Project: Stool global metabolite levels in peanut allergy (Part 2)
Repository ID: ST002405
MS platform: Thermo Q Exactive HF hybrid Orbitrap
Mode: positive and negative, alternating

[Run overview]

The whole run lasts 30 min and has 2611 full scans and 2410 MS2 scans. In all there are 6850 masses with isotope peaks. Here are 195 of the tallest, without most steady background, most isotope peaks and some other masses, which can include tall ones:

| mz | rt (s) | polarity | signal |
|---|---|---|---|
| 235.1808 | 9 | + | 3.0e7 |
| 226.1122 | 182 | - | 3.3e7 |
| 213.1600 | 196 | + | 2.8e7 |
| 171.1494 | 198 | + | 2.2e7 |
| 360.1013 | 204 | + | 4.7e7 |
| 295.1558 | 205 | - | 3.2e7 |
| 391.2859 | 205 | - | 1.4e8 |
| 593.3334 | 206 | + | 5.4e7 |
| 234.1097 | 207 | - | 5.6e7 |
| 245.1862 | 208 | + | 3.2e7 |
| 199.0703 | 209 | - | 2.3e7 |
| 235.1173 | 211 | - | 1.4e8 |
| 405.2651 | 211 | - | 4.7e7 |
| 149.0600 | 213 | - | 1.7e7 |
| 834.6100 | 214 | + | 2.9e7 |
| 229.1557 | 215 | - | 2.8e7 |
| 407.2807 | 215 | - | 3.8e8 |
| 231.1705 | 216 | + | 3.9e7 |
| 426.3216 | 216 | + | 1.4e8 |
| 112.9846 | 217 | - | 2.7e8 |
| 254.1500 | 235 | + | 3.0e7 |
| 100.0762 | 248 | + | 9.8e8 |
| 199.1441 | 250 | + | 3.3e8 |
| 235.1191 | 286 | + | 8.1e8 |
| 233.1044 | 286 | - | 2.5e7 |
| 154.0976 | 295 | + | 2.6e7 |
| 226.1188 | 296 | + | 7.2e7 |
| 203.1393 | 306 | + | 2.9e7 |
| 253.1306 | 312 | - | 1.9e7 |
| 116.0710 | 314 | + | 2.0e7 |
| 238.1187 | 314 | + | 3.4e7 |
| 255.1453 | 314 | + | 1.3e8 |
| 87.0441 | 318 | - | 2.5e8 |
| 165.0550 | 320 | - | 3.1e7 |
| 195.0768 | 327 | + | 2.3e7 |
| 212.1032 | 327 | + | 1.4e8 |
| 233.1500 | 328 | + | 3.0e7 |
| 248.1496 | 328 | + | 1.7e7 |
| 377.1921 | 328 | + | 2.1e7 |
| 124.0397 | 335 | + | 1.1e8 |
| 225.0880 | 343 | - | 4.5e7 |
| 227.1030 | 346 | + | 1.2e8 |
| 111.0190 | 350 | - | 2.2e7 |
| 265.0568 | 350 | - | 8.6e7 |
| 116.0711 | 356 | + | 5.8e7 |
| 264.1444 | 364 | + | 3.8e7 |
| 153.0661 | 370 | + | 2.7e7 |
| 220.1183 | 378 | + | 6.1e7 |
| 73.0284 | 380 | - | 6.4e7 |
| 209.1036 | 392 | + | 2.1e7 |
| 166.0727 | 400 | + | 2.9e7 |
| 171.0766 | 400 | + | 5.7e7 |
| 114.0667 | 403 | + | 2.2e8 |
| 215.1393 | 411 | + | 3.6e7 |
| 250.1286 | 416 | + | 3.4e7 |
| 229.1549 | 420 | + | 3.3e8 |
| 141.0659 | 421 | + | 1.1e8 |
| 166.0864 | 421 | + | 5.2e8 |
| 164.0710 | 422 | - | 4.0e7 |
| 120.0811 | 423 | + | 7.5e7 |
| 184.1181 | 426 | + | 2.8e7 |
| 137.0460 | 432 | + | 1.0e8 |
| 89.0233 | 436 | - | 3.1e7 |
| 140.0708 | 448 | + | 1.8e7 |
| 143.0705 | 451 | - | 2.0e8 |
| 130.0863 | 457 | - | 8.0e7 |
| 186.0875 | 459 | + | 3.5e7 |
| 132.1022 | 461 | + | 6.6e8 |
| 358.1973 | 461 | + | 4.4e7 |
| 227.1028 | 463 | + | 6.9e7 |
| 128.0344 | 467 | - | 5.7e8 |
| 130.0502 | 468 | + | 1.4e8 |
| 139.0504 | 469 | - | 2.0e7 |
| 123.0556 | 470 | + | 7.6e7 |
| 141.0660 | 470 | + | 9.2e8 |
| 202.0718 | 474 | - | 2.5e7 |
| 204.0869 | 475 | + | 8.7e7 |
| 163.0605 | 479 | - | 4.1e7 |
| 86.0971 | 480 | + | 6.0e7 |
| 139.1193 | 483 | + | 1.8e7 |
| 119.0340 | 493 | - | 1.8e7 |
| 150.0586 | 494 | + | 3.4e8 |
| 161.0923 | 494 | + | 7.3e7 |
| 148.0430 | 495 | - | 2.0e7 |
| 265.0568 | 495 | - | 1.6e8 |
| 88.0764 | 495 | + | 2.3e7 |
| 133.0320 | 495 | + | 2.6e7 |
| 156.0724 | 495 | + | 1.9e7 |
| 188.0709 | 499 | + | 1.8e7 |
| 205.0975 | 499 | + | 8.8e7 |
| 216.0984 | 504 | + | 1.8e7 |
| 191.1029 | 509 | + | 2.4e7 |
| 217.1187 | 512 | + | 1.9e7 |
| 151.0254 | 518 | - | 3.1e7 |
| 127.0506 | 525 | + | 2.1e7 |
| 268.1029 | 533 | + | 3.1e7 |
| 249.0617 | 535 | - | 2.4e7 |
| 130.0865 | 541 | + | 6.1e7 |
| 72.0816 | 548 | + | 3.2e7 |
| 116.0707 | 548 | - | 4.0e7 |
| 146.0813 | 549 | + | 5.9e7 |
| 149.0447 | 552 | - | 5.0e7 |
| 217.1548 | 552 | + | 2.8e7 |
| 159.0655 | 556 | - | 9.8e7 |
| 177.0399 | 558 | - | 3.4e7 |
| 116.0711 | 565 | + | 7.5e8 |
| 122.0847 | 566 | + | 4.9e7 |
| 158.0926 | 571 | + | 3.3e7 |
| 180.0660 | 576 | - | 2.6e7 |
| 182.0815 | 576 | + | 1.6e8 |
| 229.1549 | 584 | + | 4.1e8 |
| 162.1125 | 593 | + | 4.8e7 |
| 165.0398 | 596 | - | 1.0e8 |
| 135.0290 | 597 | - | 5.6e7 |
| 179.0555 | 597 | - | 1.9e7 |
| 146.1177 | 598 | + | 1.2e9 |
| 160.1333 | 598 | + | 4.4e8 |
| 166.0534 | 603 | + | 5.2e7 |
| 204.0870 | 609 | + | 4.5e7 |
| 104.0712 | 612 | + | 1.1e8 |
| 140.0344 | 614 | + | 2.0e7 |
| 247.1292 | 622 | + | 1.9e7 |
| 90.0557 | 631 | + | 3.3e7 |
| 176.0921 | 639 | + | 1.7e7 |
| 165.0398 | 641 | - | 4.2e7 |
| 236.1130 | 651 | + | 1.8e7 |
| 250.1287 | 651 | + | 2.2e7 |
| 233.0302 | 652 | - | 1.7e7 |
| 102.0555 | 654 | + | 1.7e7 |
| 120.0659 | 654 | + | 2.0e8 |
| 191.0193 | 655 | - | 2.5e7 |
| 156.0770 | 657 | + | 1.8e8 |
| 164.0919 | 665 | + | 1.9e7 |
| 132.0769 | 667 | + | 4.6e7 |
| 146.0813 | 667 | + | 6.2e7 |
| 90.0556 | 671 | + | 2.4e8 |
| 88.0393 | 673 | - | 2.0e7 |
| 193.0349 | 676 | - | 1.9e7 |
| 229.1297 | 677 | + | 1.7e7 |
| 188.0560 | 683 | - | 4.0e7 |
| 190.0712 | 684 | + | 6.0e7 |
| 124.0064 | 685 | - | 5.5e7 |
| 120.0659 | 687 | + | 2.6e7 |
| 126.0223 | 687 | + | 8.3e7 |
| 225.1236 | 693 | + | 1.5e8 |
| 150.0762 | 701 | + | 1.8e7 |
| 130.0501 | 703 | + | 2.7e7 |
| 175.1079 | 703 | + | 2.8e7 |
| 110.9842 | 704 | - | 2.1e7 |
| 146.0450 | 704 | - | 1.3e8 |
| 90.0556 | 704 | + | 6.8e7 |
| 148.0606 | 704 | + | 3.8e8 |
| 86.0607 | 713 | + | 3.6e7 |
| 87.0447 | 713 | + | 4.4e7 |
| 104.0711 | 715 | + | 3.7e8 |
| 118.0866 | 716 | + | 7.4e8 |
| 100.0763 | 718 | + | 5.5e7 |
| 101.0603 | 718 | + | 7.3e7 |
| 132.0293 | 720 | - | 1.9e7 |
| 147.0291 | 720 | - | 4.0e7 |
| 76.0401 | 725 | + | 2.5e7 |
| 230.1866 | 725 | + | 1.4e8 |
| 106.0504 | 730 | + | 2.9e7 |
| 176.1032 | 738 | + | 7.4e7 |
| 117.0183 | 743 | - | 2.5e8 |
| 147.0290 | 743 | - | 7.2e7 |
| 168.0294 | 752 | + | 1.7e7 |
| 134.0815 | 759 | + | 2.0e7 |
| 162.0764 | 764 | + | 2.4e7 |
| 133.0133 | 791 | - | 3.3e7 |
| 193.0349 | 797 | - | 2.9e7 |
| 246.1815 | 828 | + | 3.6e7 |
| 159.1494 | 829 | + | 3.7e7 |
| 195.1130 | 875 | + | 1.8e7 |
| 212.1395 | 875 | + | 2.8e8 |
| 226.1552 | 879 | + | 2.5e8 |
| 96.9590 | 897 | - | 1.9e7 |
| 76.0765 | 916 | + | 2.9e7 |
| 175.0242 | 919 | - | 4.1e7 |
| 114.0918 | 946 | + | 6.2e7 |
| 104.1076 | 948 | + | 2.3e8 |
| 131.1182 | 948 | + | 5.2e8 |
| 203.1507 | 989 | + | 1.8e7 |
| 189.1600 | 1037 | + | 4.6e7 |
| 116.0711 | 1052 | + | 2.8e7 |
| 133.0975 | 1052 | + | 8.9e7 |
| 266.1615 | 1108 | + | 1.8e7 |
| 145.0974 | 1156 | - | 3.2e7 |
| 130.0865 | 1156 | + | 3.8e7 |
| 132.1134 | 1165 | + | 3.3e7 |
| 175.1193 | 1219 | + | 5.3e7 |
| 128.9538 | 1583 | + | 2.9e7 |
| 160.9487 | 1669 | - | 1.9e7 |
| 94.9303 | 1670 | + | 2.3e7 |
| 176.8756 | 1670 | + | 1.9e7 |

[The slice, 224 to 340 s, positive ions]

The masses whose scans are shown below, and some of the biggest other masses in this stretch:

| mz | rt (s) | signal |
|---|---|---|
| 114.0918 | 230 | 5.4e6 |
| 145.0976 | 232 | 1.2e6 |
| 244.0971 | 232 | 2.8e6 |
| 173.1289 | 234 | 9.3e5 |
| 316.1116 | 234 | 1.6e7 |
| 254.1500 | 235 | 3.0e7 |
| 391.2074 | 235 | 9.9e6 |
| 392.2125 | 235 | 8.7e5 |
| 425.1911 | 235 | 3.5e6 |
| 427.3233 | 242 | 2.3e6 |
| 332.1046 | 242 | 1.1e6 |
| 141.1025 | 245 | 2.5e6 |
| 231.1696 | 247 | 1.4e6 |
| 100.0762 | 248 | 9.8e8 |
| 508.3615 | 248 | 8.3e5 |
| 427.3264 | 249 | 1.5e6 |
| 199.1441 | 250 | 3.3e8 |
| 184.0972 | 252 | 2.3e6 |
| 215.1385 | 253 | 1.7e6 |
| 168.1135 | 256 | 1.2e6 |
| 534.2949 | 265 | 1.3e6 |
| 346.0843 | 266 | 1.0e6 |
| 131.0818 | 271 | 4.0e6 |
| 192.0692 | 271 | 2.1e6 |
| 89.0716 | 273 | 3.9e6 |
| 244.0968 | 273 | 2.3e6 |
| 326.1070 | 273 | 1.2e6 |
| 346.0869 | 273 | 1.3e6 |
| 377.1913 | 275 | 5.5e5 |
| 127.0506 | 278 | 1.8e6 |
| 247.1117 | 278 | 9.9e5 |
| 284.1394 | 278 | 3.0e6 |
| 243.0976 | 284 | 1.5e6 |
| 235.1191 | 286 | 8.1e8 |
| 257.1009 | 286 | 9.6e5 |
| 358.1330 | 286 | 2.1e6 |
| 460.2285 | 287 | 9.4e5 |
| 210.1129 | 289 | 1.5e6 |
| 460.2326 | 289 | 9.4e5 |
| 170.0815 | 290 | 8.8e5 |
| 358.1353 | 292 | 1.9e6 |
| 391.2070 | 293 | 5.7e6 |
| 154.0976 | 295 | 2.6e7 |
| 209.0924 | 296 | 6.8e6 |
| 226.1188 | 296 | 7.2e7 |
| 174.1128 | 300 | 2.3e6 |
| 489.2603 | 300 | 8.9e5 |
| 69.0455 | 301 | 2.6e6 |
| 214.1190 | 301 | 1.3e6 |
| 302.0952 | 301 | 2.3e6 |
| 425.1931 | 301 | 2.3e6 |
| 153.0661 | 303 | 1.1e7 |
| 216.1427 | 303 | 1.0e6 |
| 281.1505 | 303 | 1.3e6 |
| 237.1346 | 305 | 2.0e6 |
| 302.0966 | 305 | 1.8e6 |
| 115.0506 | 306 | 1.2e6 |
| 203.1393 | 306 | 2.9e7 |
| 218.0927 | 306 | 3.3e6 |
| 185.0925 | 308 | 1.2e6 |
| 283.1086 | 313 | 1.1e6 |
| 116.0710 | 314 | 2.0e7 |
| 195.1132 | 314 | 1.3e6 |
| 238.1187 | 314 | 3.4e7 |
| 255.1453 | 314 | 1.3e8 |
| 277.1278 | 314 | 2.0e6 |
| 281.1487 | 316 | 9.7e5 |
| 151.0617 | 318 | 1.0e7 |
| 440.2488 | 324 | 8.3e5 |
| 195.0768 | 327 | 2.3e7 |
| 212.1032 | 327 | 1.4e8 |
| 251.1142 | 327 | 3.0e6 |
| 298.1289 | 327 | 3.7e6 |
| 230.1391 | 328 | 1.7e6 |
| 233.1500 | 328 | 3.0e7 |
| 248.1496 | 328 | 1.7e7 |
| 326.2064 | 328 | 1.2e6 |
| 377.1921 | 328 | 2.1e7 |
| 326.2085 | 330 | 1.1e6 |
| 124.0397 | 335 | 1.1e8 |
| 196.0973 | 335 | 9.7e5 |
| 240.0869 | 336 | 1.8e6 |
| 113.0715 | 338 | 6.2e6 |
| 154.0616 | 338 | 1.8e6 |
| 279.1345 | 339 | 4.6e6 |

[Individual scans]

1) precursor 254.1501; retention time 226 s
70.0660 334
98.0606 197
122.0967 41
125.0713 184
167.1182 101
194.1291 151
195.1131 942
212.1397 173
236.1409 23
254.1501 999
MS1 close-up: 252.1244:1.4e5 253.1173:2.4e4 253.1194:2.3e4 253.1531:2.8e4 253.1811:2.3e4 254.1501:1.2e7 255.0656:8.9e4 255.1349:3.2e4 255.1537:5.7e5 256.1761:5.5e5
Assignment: Ion C12H20N3O3+, likely [M+H]+ of C12H19N3O3; structure open.
Annotated peaks:
  70.0660: C4H8N+ (loss of C8H12N2O3)
  98.0606: C5H8NO+ (loss of C7H12N2O2)
  122.0967: C8H12N+ (loss of C4H8N2O3)
  125.0713: C6H9N2O+ (loss of C6H11NO2)
  167.1182: C9H15N2O+ (loss of C3H5NO2)
  194.1291: C10H16N3O+ (loss of C2H4O2)
  195.1131: C10H15N2O2+ (loss of C2H5NO)
  212.1397: C10H18N3O2+ (loss of C2H2O)
  254.1501: precursor
Chance of each structure for C12H19N3O3 [M+H]+:
  0.22 CC(=O)NCCCC1NC(=O)C2CCCN2C1=O (in silico)
  0.78 not listed

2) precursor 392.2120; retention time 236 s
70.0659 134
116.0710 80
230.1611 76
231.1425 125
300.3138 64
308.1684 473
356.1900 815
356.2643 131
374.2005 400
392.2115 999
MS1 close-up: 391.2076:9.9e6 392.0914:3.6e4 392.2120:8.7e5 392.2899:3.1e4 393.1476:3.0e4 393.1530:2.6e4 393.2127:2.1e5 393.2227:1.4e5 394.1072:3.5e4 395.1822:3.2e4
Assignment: Composition C17H31N2O8+; not identified further. What was isolated is the M+1 isotope of that ion.

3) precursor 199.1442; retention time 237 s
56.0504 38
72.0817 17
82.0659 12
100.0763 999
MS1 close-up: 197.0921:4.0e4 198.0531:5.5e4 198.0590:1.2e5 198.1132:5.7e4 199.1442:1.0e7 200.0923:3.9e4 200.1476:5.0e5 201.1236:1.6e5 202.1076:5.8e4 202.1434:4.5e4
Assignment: Composition C10H19N2O2+; not identified further.
Annotated peaks:
  100.0763: C5H10NO+ (loss of C5H9NO)

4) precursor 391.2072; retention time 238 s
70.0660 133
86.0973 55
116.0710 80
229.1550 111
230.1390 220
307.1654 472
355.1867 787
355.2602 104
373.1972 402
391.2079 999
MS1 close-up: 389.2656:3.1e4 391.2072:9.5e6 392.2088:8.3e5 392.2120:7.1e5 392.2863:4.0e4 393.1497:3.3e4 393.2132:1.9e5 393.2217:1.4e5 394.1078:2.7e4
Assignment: Ion C17H31N2O8+, likely [M+H]+ of C17H30N2O8; structure open. Class: Carboxylic acids and derivatives.
Annotated peaks:
  70.0660: C4H8N+
  86.0973: C5H12N+
  116.0710: C5H10NO2+
  229.1550: C11H21N2O3+ (loss of C6H10O5)
  230.1390: C11H20NO4+ (loss of C6H11NO4)
  307.1654: C16H23N2O4+
  355.1867: C17H27N2O6+ (loss of 2 H2O)
  373.1972: C17H29N2O7+ (loss of H2O)
  391.2079: precursor
Chance of each structure for C17H30N2O8 [M+H]+:
  0.15 CC(C)CC(NCC(=O)C(O)C(O)C(O)CO)C(=O)N1CCCC1C(=O)O (in silico)
  0.85 not listed

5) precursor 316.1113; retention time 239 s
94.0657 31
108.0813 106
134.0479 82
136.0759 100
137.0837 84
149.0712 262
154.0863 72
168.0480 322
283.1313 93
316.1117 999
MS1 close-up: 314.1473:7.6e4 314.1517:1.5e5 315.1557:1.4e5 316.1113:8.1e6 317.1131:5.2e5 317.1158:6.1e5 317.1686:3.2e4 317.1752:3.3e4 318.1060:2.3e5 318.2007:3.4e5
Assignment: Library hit: Omeprazole 4-desmethylthioether; C16H17N3O2S; [M+H]+; COc1ccc2[nH]c(SCc3ncc(C)c(O)c3C)nc2c1.
Annotated peaks:
  94.0657: C6H8N+
  108.0813: C7H10N+
  134.0479: C7H6N2O+•
  136.0759: C8H10NO+ (*Cc1ncc(C)c(O)c1C)
  137.0837: C8H11NO+•
  149.0712: C8H9N2O+ (*c1nc2cc(OC)ccc2[nH]1)
  168.0480: C8H10NOS+ (*SCc1ncc(C)c(O)c1C)
  283.1313: C16H17N3O2+•
  316.1117: precursor

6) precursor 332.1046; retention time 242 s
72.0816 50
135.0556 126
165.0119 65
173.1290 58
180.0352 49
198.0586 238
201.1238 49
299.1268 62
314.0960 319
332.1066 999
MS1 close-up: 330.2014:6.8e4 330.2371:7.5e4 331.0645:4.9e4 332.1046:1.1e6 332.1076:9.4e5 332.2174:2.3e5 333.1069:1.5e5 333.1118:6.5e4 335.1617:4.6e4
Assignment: Fragments with one fitting formula: 72.0816 C4H10N+. The spectrum may be mixed.

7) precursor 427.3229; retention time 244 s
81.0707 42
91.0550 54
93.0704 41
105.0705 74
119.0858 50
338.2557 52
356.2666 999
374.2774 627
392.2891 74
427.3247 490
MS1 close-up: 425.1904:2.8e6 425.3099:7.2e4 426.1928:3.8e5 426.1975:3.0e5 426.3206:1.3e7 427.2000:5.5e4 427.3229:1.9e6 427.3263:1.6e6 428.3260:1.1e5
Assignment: Composition C24H44NO5+; not identified further. What was isolated is the M+1 isotope of that ion.

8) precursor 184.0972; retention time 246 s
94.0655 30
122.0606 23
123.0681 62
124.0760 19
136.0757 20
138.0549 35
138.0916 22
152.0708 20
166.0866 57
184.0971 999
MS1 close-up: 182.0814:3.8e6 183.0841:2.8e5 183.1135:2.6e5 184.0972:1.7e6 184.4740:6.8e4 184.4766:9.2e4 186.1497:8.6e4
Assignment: Ion C9H14NO3+, likely [M+H]+ of C9H13NO3; structure open.
Annotated peaks:
  94.0655: C6H8N+ (loss of C3H6O3)
  122.0606: C7H8NO+ (loss of C2H6O2)
  123.0681: C7H9NO+•
  124.0760: C7H10NO+ (loss of C2H4O2)
  136.0757: C8H10NO+ (loss of CH4O2)
  138.0549: C7H8NO2+ (loss of C2H6O)
  138.0916: C8H12NO+ (loss of CH2O2)
  152.0708: C8H10NO2+ (loss of CH4O)
  166.0866: C9H12NO2+ (loss of H2O)
  184.0971: precursor
Chance of each structure for C9H13NO3 [M+H]+:
  0.14 COc1c(C)ncc(CO)c1CO
  0.06 Ginkgotoxin, COCc1c(CO)cnc(C)c1O
  0.80 not listed

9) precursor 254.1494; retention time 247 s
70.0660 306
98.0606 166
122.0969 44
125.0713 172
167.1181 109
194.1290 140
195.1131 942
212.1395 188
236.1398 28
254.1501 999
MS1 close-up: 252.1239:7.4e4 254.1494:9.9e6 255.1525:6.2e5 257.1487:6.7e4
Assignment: Ion C12H20N3O3+, likely [M+H]+ of C12H19N3O3; structure open.
Annotated peaks:
  70.0660: C4H8N+ (loss of C8H12N2O3)
  98.0606: C5H8NO+ (loss of C7H12N2O2)
  122.0969: C8H12N+ (loss of C4H8N2O3)
  125.0713: C6H9N2O+ (loss of C6H11NO2)
  167.1181: C9H15N2O+ (loss of C3H5NO2)
  194.1290: C10H16N3O+ (loss of C2H4O2)
  195.1131: C10H15N2O2+ (loss of C2H5NO)
  212.1395: C10H18N3O2+ (loss of C2H2O)
  254.1501: precursor
Chance of each structure for C12H19N3O3 [M+H]+:
  0.22 CC(=O)NCCCC1NC(=O)C2CCCN2C1=O (in silico)
  0.78 not listed

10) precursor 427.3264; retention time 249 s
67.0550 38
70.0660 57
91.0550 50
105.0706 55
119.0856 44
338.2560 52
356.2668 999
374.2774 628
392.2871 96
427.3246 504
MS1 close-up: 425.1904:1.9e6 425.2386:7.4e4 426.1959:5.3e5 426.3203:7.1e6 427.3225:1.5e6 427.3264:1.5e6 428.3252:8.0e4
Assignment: Composition C24H44NO5+; not identified further. What was isolated is the M+1 isotope of that ion.

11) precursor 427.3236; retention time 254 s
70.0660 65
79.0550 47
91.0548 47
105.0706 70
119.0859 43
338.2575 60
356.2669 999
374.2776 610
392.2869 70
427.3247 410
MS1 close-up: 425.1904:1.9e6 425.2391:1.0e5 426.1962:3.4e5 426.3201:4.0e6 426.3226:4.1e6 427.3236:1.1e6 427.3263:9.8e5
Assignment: Composition C24H44NO5+; not identified further. What was isolated is the M+1 isotope of that ion.

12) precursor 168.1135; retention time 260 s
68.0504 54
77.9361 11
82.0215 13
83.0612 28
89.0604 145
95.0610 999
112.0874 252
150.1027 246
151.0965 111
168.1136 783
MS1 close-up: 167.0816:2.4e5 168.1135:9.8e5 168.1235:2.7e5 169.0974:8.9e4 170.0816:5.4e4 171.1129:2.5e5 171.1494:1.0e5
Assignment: Ion C8H14N3O+, likely [M+H]+ of C8H13N3O; structure open.
Annotated peaks:
  68.0504: C4H6N+ (loss of C4H8N2O)
  95.0610: C5H7N2+ (loss of C3H7NO)
  112.0874: C5H10N3+ (loss of C3H4O)
  150.1027: C8H12N3+ (loss of H2O)
  168.1136: precursor
Chance of each structure for C8H13N3O [M+H]+:
  0.09 N-[2-(1H-imidazol-5-yl)ethyl]propanamide, CCC(=O)NCCc1cnc[nH]1 (in silico)
  0.04 CC(=O)N(C)CCc1c[nH]cn1 (in silico)
  0.87 not listed

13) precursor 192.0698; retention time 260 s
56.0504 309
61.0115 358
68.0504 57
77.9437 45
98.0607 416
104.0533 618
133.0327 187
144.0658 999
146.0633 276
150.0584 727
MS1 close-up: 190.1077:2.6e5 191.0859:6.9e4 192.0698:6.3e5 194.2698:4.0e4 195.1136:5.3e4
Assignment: [M+H]+ of N-acetyl-dl-methionine (C7H13NO3S); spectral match. CSCCC(NC(C)=O)C(=O)O Alternative with the same formula: CCCC(=O)NC(CS)C(=O)O.
Annotated peaks:
  56.0504: C3H6N+ (loss of C4H8O3S)
  61.0115: C2H5S+ (loss of C5H9NO3)
  98.0607: C5H8NO+ (loss of C2H6O2S)
  104.0533: C4H10NS+ (loss of C3H4O3)
  133.0327: C5H9O2S+ (loss of C2H5NO)
  144.0658: C6H10NO3+ (loss of CH4S)
  146.0633: C6H12NOS+ (loss of CH2O2)
  150.0584: C5H12NO2S+ (loss of C2H2O)

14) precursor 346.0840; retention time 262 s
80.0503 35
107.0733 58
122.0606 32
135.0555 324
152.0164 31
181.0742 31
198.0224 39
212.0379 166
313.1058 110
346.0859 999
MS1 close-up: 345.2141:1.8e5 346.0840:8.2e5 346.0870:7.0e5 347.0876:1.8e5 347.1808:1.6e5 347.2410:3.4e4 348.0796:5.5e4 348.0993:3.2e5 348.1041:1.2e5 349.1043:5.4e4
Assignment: Ion C16H16N3O4S+, likely [M+H]+ of C16H15N3O4S; structure open.
Annotated peaks:
  80.0503: C5H6N+
  107.0733: C7H9N+•
  122.0606: C7H8NO+
  135.0555: C7H7N2O+
  152.0164: C7H6NOS+ (loss of C9H10N2O3)
  198.0224: C8H8NO3S+ (loss of C8H8N2O)
  212.0379: C9H10NO3S+ (loss of C7H6N2O)
  313.1058: C16H15N3O4+•
  346.0859: precursor

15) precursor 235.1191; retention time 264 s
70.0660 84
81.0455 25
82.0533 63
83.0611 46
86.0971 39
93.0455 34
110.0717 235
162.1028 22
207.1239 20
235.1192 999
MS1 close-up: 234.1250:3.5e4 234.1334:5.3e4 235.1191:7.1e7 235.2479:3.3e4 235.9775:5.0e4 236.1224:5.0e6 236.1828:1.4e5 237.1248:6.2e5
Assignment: [M+H]+ of Cyclo(his-pro) (C11H14N4O2); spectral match. O=C1NC(Cc2cnc[nH]2)C(=O)N2CCCC12.
Annotated peaks:
  70.0660: C4H8N+ pyrrolinium (proline/pyrrolidine immonium)
  81.0455: C4H5N2+ (*Cc1cnc[nH]1)
  83.0611: C4H7N2+ (*Cc1cnc[nH]1)
  93.0455: C5H5N2+ (loss of C6H10N2O2)
  110.0717: C5H8N3+ histidine immonium
  162.1028: C9H12N3+ (loss of C2H3NO2)
  207.1239: C10H15N4O+ (loss of CO)
  235.1192: precursor

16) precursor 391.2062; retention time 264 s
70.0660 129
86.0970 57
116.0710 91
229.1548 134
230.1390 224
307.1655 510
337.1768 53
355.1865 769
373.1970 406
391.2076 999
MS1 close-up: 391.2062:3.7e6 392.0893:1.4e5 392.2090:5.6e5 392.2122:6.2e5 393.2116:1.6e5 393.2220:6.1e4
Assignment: Ion C17H31N2O8+, likely [M+H]+ of C17H30N2O8; structure open. Class: Carboxylic acids and derivatives.
Annotated peaks:
  70.0660: C4H8N+
  86.0970: C5H12N+
  116.0710: C5H10NO2+
  229.1548: C11H21N2O3+ (loss of C6H10O5)
  230.1390: C11H20NO4+ (loss of C6H11NO4)
  307.1655: C16H23N2O4+
  337.1768: C17H25N2O5+ (loss of 3 H2O)
  355.1865: C17H27N2O6+ (loss of 2 H2O)
  373.1970: C17H29N2O7+ (loss of H2O)
  391.2076: precursor
Chance of each structure for C17H30N2O8 [M+H]+:
  0.15 CC(C)CC(NCC(=O)C(O)C(O)C(O)CO)C(=O)N1CCCC1C(=O)O (in silico)
  0.85 not listed

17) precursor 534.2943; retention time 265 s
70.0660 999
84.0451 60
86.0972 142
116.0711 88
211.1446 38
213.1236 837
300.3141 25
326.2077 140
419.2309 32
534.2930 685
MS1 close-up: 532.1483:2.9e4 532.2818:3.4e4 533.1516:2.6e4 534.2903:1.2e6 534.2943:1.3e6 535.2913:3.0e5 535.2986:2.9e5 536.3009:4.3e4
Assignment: Ion C26H40N5O7+, likely [M+H]+ of C26H39N5O7; structure open.
Annotated peaks:
  70.0660: C4H8N+
  84.0451: C4H6NO+
  86.0972: C5H12N+
  116.0711: C5H10NO2+
  213.1236: C10H17N2O3+
  326.2077: C16H28N3O4+
  534.2930: precursor

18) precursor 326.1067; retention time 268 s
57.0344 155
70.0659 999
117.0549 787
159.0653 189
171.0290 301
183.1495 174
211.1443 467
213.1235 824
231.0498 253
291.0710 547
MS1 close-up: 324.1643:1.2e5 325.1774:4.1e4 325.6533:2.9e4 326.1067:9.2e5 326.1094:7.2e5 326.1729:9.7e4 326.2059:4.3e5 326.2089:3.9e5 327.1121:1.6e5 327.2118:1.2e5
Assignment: Precursor loses H2O + NH3 to 291.0710. Fragments with one fitting formula: 117.0549 C5H9O3+, 70.0659 C4H8N+, 57.0344 C3H5O+. The spectrum may be mixed.

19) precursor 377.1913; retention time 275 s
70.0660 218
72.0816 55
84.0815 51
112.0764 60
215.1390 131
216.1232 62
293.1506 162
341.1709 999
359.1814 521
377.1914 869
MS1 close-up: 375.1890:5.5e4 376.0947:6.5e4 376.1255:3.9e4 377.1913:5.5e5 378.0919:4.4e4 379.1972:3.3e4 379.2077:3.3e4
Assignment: Ion C16H29N2O8+, likely [M+H]+ of C16H28N2O8; structure open.
Annotated peaks:
  70.0660: C4H8N+
  72.0816: C4H10N+
  84.0815: C5H10N+
  112.0764: C6H10NO+
  215.1390: C10H19N2O3+ (loss of C6H10O5)
  216.1232: C10H18NO4+ (loss of C6H11NO4)
  293.1506: C15H21N2O4+
  341.1709: C16H25N2O6+ (loss of 2 H2O)
  359.1814: C16H27N2O7+ (loss of H2O)
  377.1914: precursor
Chance of each structure for C16H28N2O8 [M+H]+:
  0.09 CC(C)C(NCC(=O)C(O)C(O)C(O)CO)C(=O)N1CCCC1C(=O)O (in silico)
  0.05 CC(C)C(NCC1(O)OC(CO)C(O)C1O)C(=O)N1CCCC1C(=O)O (in silico)
  0.86 not listed

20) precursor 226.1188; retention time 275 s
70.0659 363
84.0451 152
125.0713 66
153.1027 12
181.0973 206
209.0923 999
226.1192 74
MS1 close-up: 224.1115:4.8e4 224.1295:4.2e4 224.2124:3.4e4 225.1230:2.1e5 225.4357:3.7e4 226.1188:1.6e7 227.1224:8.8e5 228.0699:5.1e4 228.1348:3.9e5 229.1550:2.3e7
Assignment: Ion C10H16N3O3+, likely [M+H]+ of C10H15N3O3; structure open.
Annotated peaks:
  70.0659: C4H8N+ (loss of C6H8N2O3)
  84.0451: C4H6NO+ (loss of C6H10N2O2)
  125.0713: C6H9N2O+ (loss of C4H7NO2)
  181.0973: C9H13N2O2+ (loss of CH3NO)
  209.0923: C10H13N2O3+ (loss of NH3)
  226.1192: precursor
Chance of each structure for C10H15N3O3 [M+H]+:
  0.20 NC(=O)CCC1NC(=O)C2CCCN2C1=O (in silico)
  0.04 NC(=O)C1CCC(=O)N2CCCC2C(=O)N1
  0.03 NC(=O)C1CCCN1C(=O)C1CCC(=O)N1
  0.73 not listed

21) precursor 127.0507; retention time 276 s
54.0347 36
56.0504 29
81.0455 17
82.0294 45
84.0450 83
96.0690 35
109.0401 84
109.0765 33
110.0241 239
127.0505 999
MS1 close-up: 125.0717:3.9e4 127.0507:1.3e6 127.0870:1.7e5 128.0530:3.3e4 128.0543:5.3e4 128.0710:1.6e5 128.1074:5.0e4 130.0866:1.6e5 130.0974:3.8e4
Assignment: Level 2: Thymine | C5H6N2O2 | [M+H]+ | c1nc(O)nc(O)c1C.
Annotated peaks:
  54.0347: C3H4N+ (loss of C2H3NO2)
  56.0504: C3H6N+ (loss of C2HNO2)
  81.0455: C4H5N2+ (loss of CH2O2)
  82.0294: C4H4NO+ (loss of CH3NO)
  84.0450: C4H6NO+ (loss of HNCO)
  109.0401: C5H5N2O+ (loss of H2O)
  110.0241: C5H4NO2+ (loss of NH3)
  127.0505: precursor

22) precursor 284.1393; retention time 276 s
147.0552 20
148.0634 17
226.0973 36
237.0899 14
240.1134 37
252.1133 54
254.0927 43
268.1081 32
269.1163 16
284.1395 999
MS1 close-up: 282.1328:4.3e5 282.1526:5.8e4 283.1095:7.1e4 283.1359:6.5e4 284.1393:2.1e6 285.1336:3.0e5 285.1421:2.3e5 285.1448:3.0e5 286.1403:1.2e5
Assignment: Ion C16H18N3O2+, likely [M+H]+ of C16H17N3O2; structure open.
Annotated peaks:
  147.0552: C8H7N2O+ (loss of C8H11NO)
  148.0634: C8H8N2O+•
  226.0973: C13H12N3O+ (loss of C3H6O)
  237.0899: C14H11N3O+•
  240.1134: C14H14N3O+ (loss of C2H4O)
  252.1133: C15H14N3O+ (loss of CH4O)
  254.0927: C14H12N3O2+ (loss of C2H6)
  268.1081: C15H14N3O2+ (loss of CH4)
  269.1163: C15H15N3O2+•
  284.1395: precursor
Chance of each structure for C16H17N3O2 [M+H]+:
  0.17 COc1c(C)cnc(Cc2nc3ccc(O)cc3[nH]2)c1C (in silico)
  0.06 COc1ccc2nc(-n3cc(C)c(=O)c(C)c3C)[nH]c2c1
  0.77 not listed

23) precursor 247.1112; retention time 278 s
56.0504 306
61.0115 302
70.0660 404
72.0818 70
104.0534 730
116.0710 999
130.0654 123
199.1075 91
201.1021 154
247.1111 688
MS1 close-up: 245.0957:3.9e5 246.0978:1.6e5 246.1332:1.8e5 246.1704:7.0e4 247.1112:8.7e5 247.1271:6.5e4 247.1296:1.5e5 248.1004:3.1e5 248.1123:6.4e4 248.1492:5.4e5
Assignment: [M+H]+ of C10H18N2O3S; probably Methionylproline, CSCCC(N)C(=O)N1CCCC1C(=O)O or a near isomer.
Annotated peaks:
  56.0504: C3H6N+ (loss of C7H13NO3S)
  61.0115: C2H5S+ (loss of C8H14N2O3)
  70.0660: C4H8N+ (loss of C6H11NO3S)
  72.0818: C4H10N+ (loss of C6H9NO3S)
  104.0534: C4H10NS+ (loss of C6H9NO3)
  116.0710: C5H10NO2+ (loss of C5H9NOS)
  130.0654: C9H8N+
  199.1075: C9H15N2O3+ (loss of CH4S)
  247.1111: precursor

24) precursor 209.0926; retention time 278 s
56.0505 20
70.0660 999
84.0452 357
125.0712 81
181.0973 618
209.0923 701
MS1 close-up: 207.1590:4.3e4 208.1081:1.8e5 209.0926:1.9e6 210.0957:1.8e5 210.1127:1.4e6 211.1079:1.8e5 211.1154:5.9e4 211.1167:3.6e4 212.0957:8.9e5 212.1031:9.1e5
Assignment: Appears at about the same time as scan 20, and together they fit one molecule, C10H15N3O3, as [M+H]+ there and [M+H-NH3]+ here. The ion is then C10H13N2O3+.
Annotated peaks:
  70.0660: C4H8N+ (loss of C6H5NO3)
  84.0452: C4H6NO+ (loss of C6H7NO2)
  125.0712: C6H9N2O+ (loss of C4H4O2)
  181.0973: C9H13N2O2+ (loss of CO)
  209.0923: precursor

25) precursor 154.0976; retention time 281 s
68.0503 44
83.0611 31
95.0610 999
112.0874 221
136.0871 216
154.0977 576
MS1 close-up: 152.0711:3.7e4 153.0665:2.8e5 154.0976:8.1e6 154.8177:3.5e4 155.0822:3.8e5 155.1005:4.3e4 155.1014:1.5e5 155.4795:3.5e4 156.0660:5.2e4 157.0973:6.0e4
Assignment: Level 2: N-Acetylhistamine | C7H11N3O | [M+H]+ | CC(O)=NCCc1cnc[nH]1.
Annotated peaks:
  68.0503: C4H6N+ (loss of C3H6N2O)
  83.0611: C4H7N2+ (*Cc1cnc[nH]1)
  95.0610: C5H7N2+ (*CCc1cnc[nH]1)
  112.0874: C5H10N3+ (loss of C2H2O)
  136.0871: C7H10N3+ (loss of H2O)
  154.0977: precursor

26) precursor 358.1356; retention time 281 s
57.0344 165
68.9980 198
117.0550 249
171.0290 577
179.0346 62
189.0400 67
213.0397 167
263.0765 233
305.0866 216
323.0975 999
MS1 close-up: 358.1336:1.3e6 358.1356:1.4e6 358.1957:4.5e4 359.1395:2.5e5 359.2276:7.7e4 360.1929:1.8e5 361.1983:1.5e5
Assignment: Ion C12H24NO11+, likely [M+NH4]+ of C12H20O11; structure open.
Annotated peaks:
  57.0344: C3H5O+
  68.9980: C3HO2+
  117.0550: C5H9O3+
  171.0290: C7H7O5+
  179.0346: C9H7O4+
  189.0400: C7H9O6+
  213.0397: C9H9O6+
  263.0765: C10H15O8+
  305.0866: C12H17O9+ (loss of 2 H2O + NH3)
  323.0975: C12H19O10+ (loss of H2O + NH3)
Chance of each structure for C12H20O11 [M+NH4]+:
  0.31 O=C(CC(O)(CC(=O)OCC(O)CO)C(=O)O)OCC(O)CO
  0.07 O=C(O)CC(O)(CC(=O)OCC(O)CO)C(=O)OCC(O)CO
  0.62 not listed

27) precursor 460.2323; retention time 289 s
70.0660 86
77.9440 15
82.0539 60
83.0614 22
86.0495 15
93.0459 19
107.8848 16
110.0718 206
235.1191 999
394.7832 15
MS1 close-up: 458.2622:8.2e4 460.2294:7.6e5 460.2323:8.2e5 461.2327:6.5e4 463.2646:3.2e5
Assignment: Fragments with one fitting formula: 70.0660 C4H8N+.

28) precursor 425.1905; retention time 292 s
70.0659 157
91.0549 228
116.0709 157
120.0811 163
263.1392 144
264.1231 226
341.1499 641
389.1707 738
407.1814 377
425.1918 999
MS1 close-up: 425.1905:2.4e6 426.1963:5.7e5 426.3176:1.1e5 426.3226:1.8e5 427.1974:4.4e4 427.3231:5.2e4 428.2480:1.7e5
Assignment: Ion C20H29N2O8+, likely [M+H]+ of C20H28N2O8; structure open.
Annotated peaks:
  70.0659: C4H8N+
  91.0549: C7H7+
  116.0709: C5H10NO2+
  120.0811: C8H10N+
  263.1392: C14H19N2O3+ (loss of C6H10O5)
  264.1231: C14H18NO4+ (loss of C6H11NO4)
  341.1499: C19H21N2O4+
  389.1707: C20H25N2O6+ (loss of 2 H2O)
  407.1814: C20H27N2O7+ (loss of H2O)
  425.1918: precursor
Chance of each structure for C20H28N2O8 [M+H]+:
  0.15 O=C(CNC(Cc1ccccc1)C(=O)N1CCCC1C(=O)O)C(O)C(O)C(O)CO (in silico)
  0.06 O=C(O)C1CCCN1C(=O)C(Cc1ccccc1)NCC1(O)OC(CO)C(O)C1O (in silico)
  0.79 not listed

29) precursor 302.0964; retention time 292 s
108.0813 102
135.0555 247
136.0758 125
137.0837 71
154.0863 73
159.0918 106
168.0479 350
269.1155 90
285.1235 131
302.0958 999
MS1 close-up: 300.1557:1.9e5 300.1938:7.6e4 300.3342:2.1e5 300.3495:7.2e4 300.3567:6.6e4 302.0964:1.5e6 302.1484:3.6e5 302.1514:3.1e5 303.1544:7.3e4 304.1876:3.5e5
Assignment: Likely Cc1c[nH]c(CSc2nc3ccc(O)cc3[nH]2)c(C)c1=O (C15H15N3O2S, [M+H]+).
Annotated peaks:
  108.0813: C7H10N+ (loss of C8H6N2O2S)
  135.0555: C7H7N2O+ (*c1nc2ccc(O)cc2[nH]1)
  136.0758: C8H10NO+ (*Cc1[nH]cc(C)c(=O)c1C)
  137.0837: C8H11NO+•
  154.0863: C8H12NO2+ (loss of C7H4N2S)
  159.0918: C10H11N2+ (loss of C5H5NO2S)
  168.0479: C8H10NOS+ (*SCc1[nH]cc(C)c(=O)c1C)
  269.1155: C15H15N3O2+•
  302.0958: precursor
Chance of each structure for C15H15N3O2S [M+H]+:
  0.72 Cc1c[nH]c(CSc2nc3ccc(O)cc3[nH]2)c(C)c1=O
  0.28 not listed

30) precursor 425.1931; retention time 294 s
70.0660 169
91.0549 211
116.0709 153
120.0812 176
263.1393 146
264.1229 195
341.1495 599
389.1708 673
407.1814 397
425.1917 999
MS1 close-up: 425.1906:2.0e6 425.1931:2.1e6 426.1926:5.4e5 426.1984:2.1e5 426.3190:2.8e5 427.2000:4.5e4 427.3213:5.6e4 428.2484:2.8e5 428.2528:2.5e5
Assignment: Ion C20H29N2O8+, likely [M+H]+ of C20H28N2O8; structure open.
Annotated peaks:
  70.0660: C4H8N+
  91.0549: C7H7+
  116.0709: C5H10NO2+
  120.0812: C8H10N+
  263.1393: C14H19N2O3+ (loss of C6H10O5)
  264.1229: C14H18NO4+ (loss of C6H11NO4)
  341.1495: C19H21N2O4+
  389.1708: C20H25N2O6+ (loss of 2 H2O)
  407.1814: C20H27N2O7+ (loss of H2O)
  425.1917: precursor
Chance of each structure for C20H28N2O8 [M+H]+:
  0.15 O=C(CNC(Cc1ccccc1)C(=O)N1CCCC1C(=O)O)C(O)C(O)C(O)CO (in silico)
  0.06 O=C(O)C1CCCN1C(=O)C(Cc1ccccc1)NCC1(O)OC(CO)C(O)C1O (in silico)
  0.79 not listed

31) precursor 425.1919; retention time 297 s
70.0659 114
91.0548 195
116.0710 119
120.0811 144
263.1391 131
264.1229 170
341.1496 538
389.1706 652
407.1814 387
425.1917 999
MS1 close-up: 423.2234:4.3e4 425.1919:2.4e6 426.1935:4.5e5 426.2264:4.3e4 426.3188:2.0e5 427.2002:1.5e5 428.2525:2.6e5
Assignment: Ion C20H29N2O8+, likely [M+H]+ of C20H28N2O8; structure open.
Annotated peaks:
  70.0659: C4H8N+
  91.0548: C7H7+
  116.0710: C5H10NO2+
  120.0811: C8H10N+
  263.1391: C14H19N2O3+ (loss of C6H10O5)
  264.1229: C14H18NO4+ (loss of C6H11NO4)
  341.1496: C19H21N2O4+
  389.1706: C20H25N2O6+ (loss of 2 H2O)
  407.1814: C20H27N2O7+ (loss of H2O)
  425.1917: precursor
Chance of each structure for C20H28N2O8 [M+H]+:
  0.15 O=C(CNC(Cc1ccccc1)C(=O)N1CCCC1C(=O)O)C(O)C(O)C(O)CO (in silico)
  0.06 O=C(O)C1CCCN1C(=O)C(Cc1ccccc1)NCC1(O)OC(CO)C(O)C1O (in silico)
  0.79 not listed

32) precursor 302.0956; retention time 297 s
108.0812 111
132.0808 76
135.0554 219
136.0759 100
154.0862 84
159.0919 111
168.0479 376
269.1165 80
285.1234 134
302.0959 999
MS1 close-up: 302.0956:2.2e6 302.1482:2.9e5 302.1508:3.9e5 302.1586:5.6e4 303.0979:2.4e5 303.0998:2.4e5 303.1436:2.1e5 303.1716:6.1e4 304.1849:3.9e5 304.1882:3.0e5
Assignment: Likely Cc1c[nH]c(CSc2nc3ccc(O)cc3[nH]2)c(C)c1=O (C15H15N3O2S, [M+H]+). Class: Benzimidazoles.
Annotated peaks:
  108.0812: C7H10N+ (loss of C8H6N2O2S)
  132.0808: C9H10N+ (loss of C6H6N2O2S)
  135.0554: C7H7N2O+ (*c1nc2ccc(O)cc2[nH]1)
  136.0759: C8H10NO+ (*Cc1[nH]cc(C)c(=O)c1C)
  154.0862: C8H12NO2+ (loss of C7H4N2S)
  159.0919: C10H11N2+ (loss of C5H5NO2S)
  168.0479: C8H10NOS+ (*SCc1[nH]cc(C)c(=O)c1C)
  269.1165: C15H15N3O2+•
  302.0959: precursor
Chance of each structure for C15H15N3O2S [M+H]+:
  0.72 Cc1c[nH]c(CSc2nc3ccc(O)cc3[nH]2)c(C)c1=O
  0.28 not listed

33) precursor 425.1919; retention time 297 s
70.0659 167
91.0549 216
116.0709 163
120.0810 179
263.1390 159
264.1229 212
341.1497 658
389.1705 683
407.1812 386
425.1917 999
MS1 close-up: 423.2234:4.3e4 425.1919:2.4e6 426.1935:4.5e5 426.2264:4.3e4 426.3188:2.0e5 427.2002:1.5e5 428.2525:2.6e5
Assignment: Ion C20H29N2O8+, likely [M+H]+ of C20H28N2O8; structure open.
Annotated peaks:
  70.0659: C4H8N+
  91.0549: C7H7+
  116.0709: C5H10NO2+
  120.0810: C8H10N+
  263.1390: C14H19N2O3+ (loss of C6H10O5)
  264.1229: C14H18NO4+ (loss of C6H11NO4)
  341.1497: C19H21N2O4+
  389.1705: C20H25N2O6+ (loss of 2 H2O)
  407.1812: C20H27N2O7+ (loss of H2O)
  425.1917: precursor
Chance of each structure for C20H28N2O8 [M+H]+:
  0.15 O=C(CNC(Cc1ccccc1)C(=O)N1CCCC1C(=O)O)C(O)C(O)C(O)CO (in silico)
  0.06 O=C(O)C1CCCN1C(=O)C(Cc1ccccc1)NCC1(O)OC(CO)C(O)C1O (in silico)
  0.79 not listed

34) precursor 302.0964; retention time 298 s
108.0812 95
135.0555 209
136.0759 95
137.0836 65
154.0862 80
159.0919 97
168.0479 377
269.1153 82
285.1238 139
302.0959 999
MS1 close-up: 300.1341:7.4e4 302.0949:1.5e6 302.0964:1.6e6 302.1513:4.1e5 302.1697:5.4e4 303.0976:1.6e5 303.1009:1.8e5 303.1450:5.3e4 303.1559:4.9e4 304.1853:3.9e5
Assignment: Likely Cc1c[nH]c(CSc2nc3ccc(O)cc3[nH]2)c(C)c1=O (C15H15N3O2S, [M+H]+). The spectrum may be mixed.
Annotated peaks:
  108.0812: C7H10N+ (loss of C8H6N2O2S)
  135.0555: C7H7N2O+ (*c1nc2ccc(O)cc2[nH]1)
  136.0759: C8H10NO+ (*Cc1[nH]cc(C)c(=O)c1C)
  137.0836: C8H11NO+•
  154.0862: C8H12NO2+ (loss of C7H4N2S)
  159.0919: C10H11N2+ (loss of C5H5NO2S)
  168.0479: C8H10NOS+ (*SCc1[nH]cc(C)c(=O)c1C)
  269.1153: C15H15N3O2+•
  302.0959: precursor
Chance of each structure for C15H15N3O2S [M+H]+:
  0.72 Cc1c[nH]c(CSc2nc3ccc(O)cc3[nH]2)c(C)c1=O
  0.28 not listed

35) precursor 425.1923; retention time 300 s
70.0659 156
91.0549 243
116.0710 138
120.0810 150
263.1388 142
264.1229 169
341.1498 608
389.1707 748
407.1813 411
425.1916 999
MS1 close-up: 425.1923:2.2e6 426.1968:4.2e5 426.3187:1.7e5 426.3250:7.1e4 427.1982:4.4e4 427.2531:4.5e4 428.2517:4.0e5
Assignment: Ion C20H29N2O8+, likely [M+H]+ of C20H28N2O8; structure open. Class: Carboxylic acids and derivatives.
Annotated peaks:
  70.0659: C4H8N+
  91.0549: C7H7+
  116.0710: C5H10NO2+
  120.0810: C8H10N+
  263.1388: C14H19N2O3+ (loss of C6H10O5)
  264.1229: C14H18NO4+ (loss of C6H11NO4)
  341.1498: C19H21N2O4+
  389.1707: C20H25N2O6+ (loss of 2 H2O)
  407.1813: C20H27N2O7+ (loss of H2O)
  425.1916: precursor
Chance of each structure for C20H28N2O8 [M+H]+:
  0.15 O=C(CNC(Cc1ccccc1)C(=O)N1CCCC1C(=O)O)C(O)C(O)C(O)CO (in silico)
  0.06 O=C(O)C1CCCN1C(=O)C(Cc1ccccc1)NCC1(O)OC(CO)C(O)C1O (in silico)
  0.79 not listed

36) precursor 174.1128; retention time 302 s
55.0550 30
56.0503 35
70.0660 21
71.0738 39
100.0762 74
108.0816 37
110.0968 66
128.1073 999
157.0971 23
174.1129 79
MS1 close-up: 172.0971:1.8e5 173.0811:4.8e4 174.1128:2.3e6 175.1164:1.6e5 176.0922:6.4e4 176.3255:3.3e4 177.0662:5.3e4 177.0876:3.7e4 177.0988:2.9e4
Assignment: Ion C8H16NO3+, likely [M+H]+ of C8H15NO3; structure open.
Annotated peaks:
  100.0762: C5H10NO+ (loss of C3H6O2)
  110.0968: C7H12N+ (loss of CH2O2 + H2O)
  128.1073: C7H14NO+ (loss of CH2O2)
  174.1129: precursor
Chance of each structure for C8H15NO3 [M+H]+:
  0.44 3-methyl-2-(2-oxopropylamino)butanoic acid, CC(=O)CNC(C(=O)O)C(C)C
  0.07 2,6,6-trimethylmorpholine-3-carboxylic acid, CC1OC(C)(C)CNC1C(=O)O
  0.05 CC(C=O)NC(C(=O)O)C(C)C
  0.44 not listed

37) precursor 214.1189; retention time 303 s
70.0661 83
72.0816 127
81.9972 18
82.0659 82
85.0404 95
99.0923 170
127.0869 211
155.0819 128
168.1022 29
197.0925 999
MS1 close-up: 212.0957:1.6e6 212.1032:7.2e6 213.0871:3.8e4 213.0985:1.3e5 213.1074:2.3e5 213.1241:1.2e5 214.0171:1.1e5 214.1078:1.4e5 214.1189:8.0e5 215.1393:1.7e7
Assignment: Ion C9H16N3O3+, likely [M+H]+ of C9H15N3O3; structure open. Class: Carboxylic acids and derivatives.
Annotated peaks:
  70.0661: C4H8N+ (loss of C5H8N2O3)
  72.0816: C4H10N+ (loss of C5H6N2O3)
  82.0659: C5H8N+ (loss of C4H8N2O3)
  85.0404: C3H5N2O+ (loss of C6H11NO2)
  99.0923: C5H11N2+ (loss of C4H5NO3)
  127.0869: C6H11N2O+ (loss of C3H5NO2)
  155.0819: C7H11N2O2+ (loss of C2H5NO)
  197.0925: C9H13N2O3+ (loss of NH3)
Chance of each structure for C9H15N3O3 [M+H]+:
  0.19 2-[(2S,5S)-3,6-dioxo-5-propan-2-ylpiperazin-2-yl]acetamide, CC(C)C1NC(=O)C(CC(N)=O)NC1=O (in silico)
  0.81 not listed

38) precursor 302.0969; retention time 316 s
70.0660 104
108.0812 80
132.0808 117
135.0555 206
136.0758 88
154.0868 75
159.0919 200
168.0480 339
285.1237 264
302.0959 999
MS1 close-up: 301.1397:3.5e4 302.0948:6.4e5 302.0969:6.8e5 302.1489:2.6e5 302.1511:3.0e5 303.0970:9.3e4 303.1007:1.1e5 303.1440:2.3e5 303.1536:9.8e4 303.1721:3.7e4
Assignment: Likely Cc1c[nH]c(CSc2nc3ccc(O)cc3[nH]2)c(C)c1=O (C15H15N3O2S, [M+H]+). The spectrum may be mixed.
Annotated peaks:
  70.0660: C4H8N+
  108.0812: C7H10N+ (loss of C8H6N2O2S)
  132.0808: C9H10N+ (loss of C6H6N2O2S)
  135.0555: C7H7N2O+ (*c1nc2ccc(O)cc2[nH]1)
  136.0758: C8H10NO+ (*Cc1[nH]cc(C)c(=O)c1C)
  154.0868: C8H12NO2+ (loss of C7H4N2S)
  159.0919: C10H11N2+ (loss of C5H5NO2S)
  168.0480: C8H10NOS+ (*SCc1[nH]cc(C)c(=O)c1C)
  302.0959: precursor
Chance of each structure for C15H15N3O2S [M+H]+:
  0.72 Cc1c[nH]c(CSc2nc3ccc(O)cc3[nH]2)c(C)c1=O
  0.28 not listed

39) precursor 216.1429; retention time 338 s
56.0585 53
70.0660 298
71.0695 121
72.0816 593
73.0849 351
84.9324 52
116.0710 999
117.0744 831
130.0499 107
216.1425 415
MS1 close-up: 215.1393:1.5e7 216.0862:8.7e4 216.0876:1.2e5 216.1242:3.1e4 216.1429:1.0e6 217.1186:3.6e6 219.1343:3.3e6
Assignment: [M+H]+ of C10H18N2O3; probably Valylproline, CC(C)C(N)C(=O)N1CCCC1C(=O)O or a near isomer. What was isolated is the M+1 isotope of that ion.

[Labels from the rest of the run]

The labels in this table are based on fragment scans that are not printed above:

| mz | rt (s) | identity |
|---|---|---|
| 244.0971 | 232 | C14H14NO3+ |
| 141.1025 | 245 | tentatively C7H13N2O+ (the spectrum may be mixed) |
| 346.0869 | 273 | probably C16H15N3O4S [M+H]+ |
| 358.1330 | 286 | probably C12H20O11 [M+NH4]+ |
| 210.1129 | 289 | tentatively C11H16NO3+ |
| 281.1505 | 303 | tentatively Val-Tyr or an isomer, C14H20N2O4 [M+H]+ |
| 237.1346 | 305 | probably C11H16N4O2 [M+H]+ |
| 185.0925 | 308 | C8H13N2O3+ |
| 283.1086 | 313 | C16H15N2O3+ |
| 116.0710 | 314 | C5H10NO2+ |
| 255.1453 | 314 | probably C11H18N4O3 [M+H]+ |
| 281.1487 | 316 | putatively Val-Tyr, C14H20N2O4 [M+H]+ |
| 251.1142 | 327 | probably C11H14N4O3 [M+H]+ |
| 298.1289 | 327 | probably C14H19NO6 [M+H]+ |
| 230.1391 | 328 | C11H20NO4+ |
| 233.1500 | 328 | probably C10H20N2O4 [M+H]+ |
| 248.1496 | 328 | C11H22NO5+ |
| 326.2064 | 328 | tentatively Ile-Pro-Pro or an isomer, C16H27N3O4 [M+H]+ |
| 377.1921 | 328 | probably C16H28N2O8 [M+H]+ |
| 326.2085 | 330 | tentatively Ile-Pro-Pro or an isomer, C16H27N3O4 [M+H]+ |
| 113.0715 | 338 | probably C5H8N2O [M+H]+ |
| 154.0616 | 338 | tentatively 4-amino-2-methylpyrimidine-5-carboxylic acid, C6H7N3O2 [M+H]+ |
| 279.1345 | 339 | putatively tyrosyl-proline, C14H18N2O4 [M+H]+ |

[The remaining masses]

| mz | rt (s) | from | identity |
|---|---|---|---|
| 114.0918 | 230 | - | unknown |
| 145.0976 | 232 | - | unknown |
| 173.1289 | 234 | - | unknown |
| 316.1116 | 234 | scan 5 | putatively Omeprazole 4-desmethylthioether, C16H17N3O2S [M+H]+ |
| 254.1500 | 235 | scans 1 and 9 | probably C12H19N3O3 [M+H]+ |
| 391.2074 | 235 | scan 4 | probably C17H30N2O8 [M+H]+ |
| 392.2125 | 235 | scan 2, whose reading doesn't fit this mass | unknown |
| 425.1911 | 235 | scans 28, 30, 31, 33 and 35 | probably C20H28N2O8 [M+H]+ |
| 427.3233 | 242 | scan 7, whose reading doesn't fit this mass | unknown |
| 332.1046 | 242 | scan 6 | unknown |
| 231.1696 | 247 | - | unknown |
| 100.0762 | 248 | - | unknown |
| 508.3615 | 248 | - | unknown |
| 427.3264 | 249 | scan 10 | perhaps an isotope peak of C24H44NO5+ |
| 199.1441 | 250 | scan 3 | C10H19N2O2+ |
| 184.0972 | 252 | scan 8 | probably C9H13NO3 [M+H]+ |
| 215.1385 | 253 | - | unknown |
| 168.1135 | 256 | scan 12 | probably C8H13N3O [M+H]+ |
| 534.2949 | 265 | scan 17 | probably C26H39N5O7 [M+H]+ |
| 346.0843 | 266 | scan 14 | probably C16H15N3O4S [M+H]+ |
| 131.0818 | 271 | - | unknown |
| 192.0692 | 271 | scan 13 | putatively N-acetyl-dl-methionine or an isomer, C7H13NO3S [M+H]+ |
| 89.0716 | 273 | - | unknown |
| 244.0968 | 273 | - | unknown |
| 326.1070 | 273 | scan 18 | unknown |
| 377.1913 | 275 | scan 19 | probably C16H28N2O8 [M+H]+ |
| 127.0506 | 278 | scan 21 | putatively Thymine, C5H6N2O2 [M+H]+ |
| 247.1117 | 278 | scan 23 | likely Methionylproline or an isomer, C10H18N2O3S [M+H]+ |
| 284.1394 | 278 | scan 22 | probably C16H17N3O2 [M+H]+ |
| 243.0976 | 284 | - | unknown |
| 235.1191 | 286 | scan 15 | putatively Cyclo(his-pro), C11H14N4O2 [M+H]+ |
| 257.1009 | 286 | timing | probably [M+Na]+ of the molecule that gives 235.1191 (putatively Cyclo(his-pro)) |
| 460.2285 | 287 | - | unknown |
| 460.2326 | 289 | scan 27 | unknown |
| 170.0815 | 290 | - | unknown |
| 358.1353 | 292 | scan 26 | probably C12H20O11 [M+NH4]+ |
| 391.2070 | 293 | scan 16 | probably C17H30N2O8 [M+H]+ |
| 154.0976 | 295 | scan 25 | putatively N-Acetylhistamine, C7H11N3O [M+H]+ |
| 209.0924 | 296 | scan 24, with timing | probably [M+H-NH3]+ of the molecule that gives 226.1188 (C10H15N3O3) |
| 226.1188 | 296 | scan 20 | probably C10H15N3O3 [M+H]+ |
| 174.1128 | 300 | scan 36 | probably C8H15NO3 [M+H]+ |
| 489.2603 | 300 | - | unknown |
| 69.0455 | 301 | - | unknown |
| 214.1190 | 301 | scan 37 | probably C9H15N3O3 [M+H]+ |
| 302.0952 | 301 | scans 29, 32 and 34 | likely Cc1c[nH]c(CSc2nc3ccc(O)cc3[nH]2)c(C)c1=O, C15H15N3O2S [M+H]+ |
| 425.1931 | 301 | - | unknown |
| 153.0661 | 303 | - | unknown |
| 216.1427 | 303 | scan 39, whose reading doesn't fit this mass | unknown |
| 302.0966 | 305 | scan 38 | likely Cc1c[nH]c(CSc2nc3ccc(O)cc3[nH]2)c(C)c1=O, C15H15N3O2S [M+H]+ (the spectrum may be mixed) |
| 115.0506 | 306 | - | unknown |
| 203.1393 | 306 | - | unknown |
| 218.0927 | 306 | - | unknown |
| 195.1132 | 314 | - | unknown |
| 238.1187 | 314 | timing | probably [M+H-NH3]+ of the molecule that gives 255.1453 (C11H18N4O3) |
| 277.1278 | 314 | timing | probably [M+Na]+ of the molecule that gives 255.1453 (C11H18N4O3) |
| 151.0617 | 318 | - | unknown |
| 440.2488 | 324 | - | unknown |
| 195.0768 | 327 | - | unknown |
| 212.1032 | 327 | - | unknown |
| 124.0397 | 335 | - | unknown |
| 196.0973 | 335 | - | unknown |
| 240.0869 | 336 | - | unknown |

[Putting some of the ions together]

- At 286 s, 2 masses probably come from one molecule, putatively Cyclo(his-pro) (C11H14N4O2): 235.1191 [M+H]+ and 257.1009 [M+Na]+.
- At 296 s, 2 masses probably come from one molecule, C10H15N3O3: 226.1188 [M+H]+ and 209.0924 [M+H-NH3]+.
- At 314 s, 3 masses probably come from one molecule, C11H18N4O3: 255.1453 [M+H]+, 277.1278 [M+Na]+ and 238.1187 [M+H-NH3]+.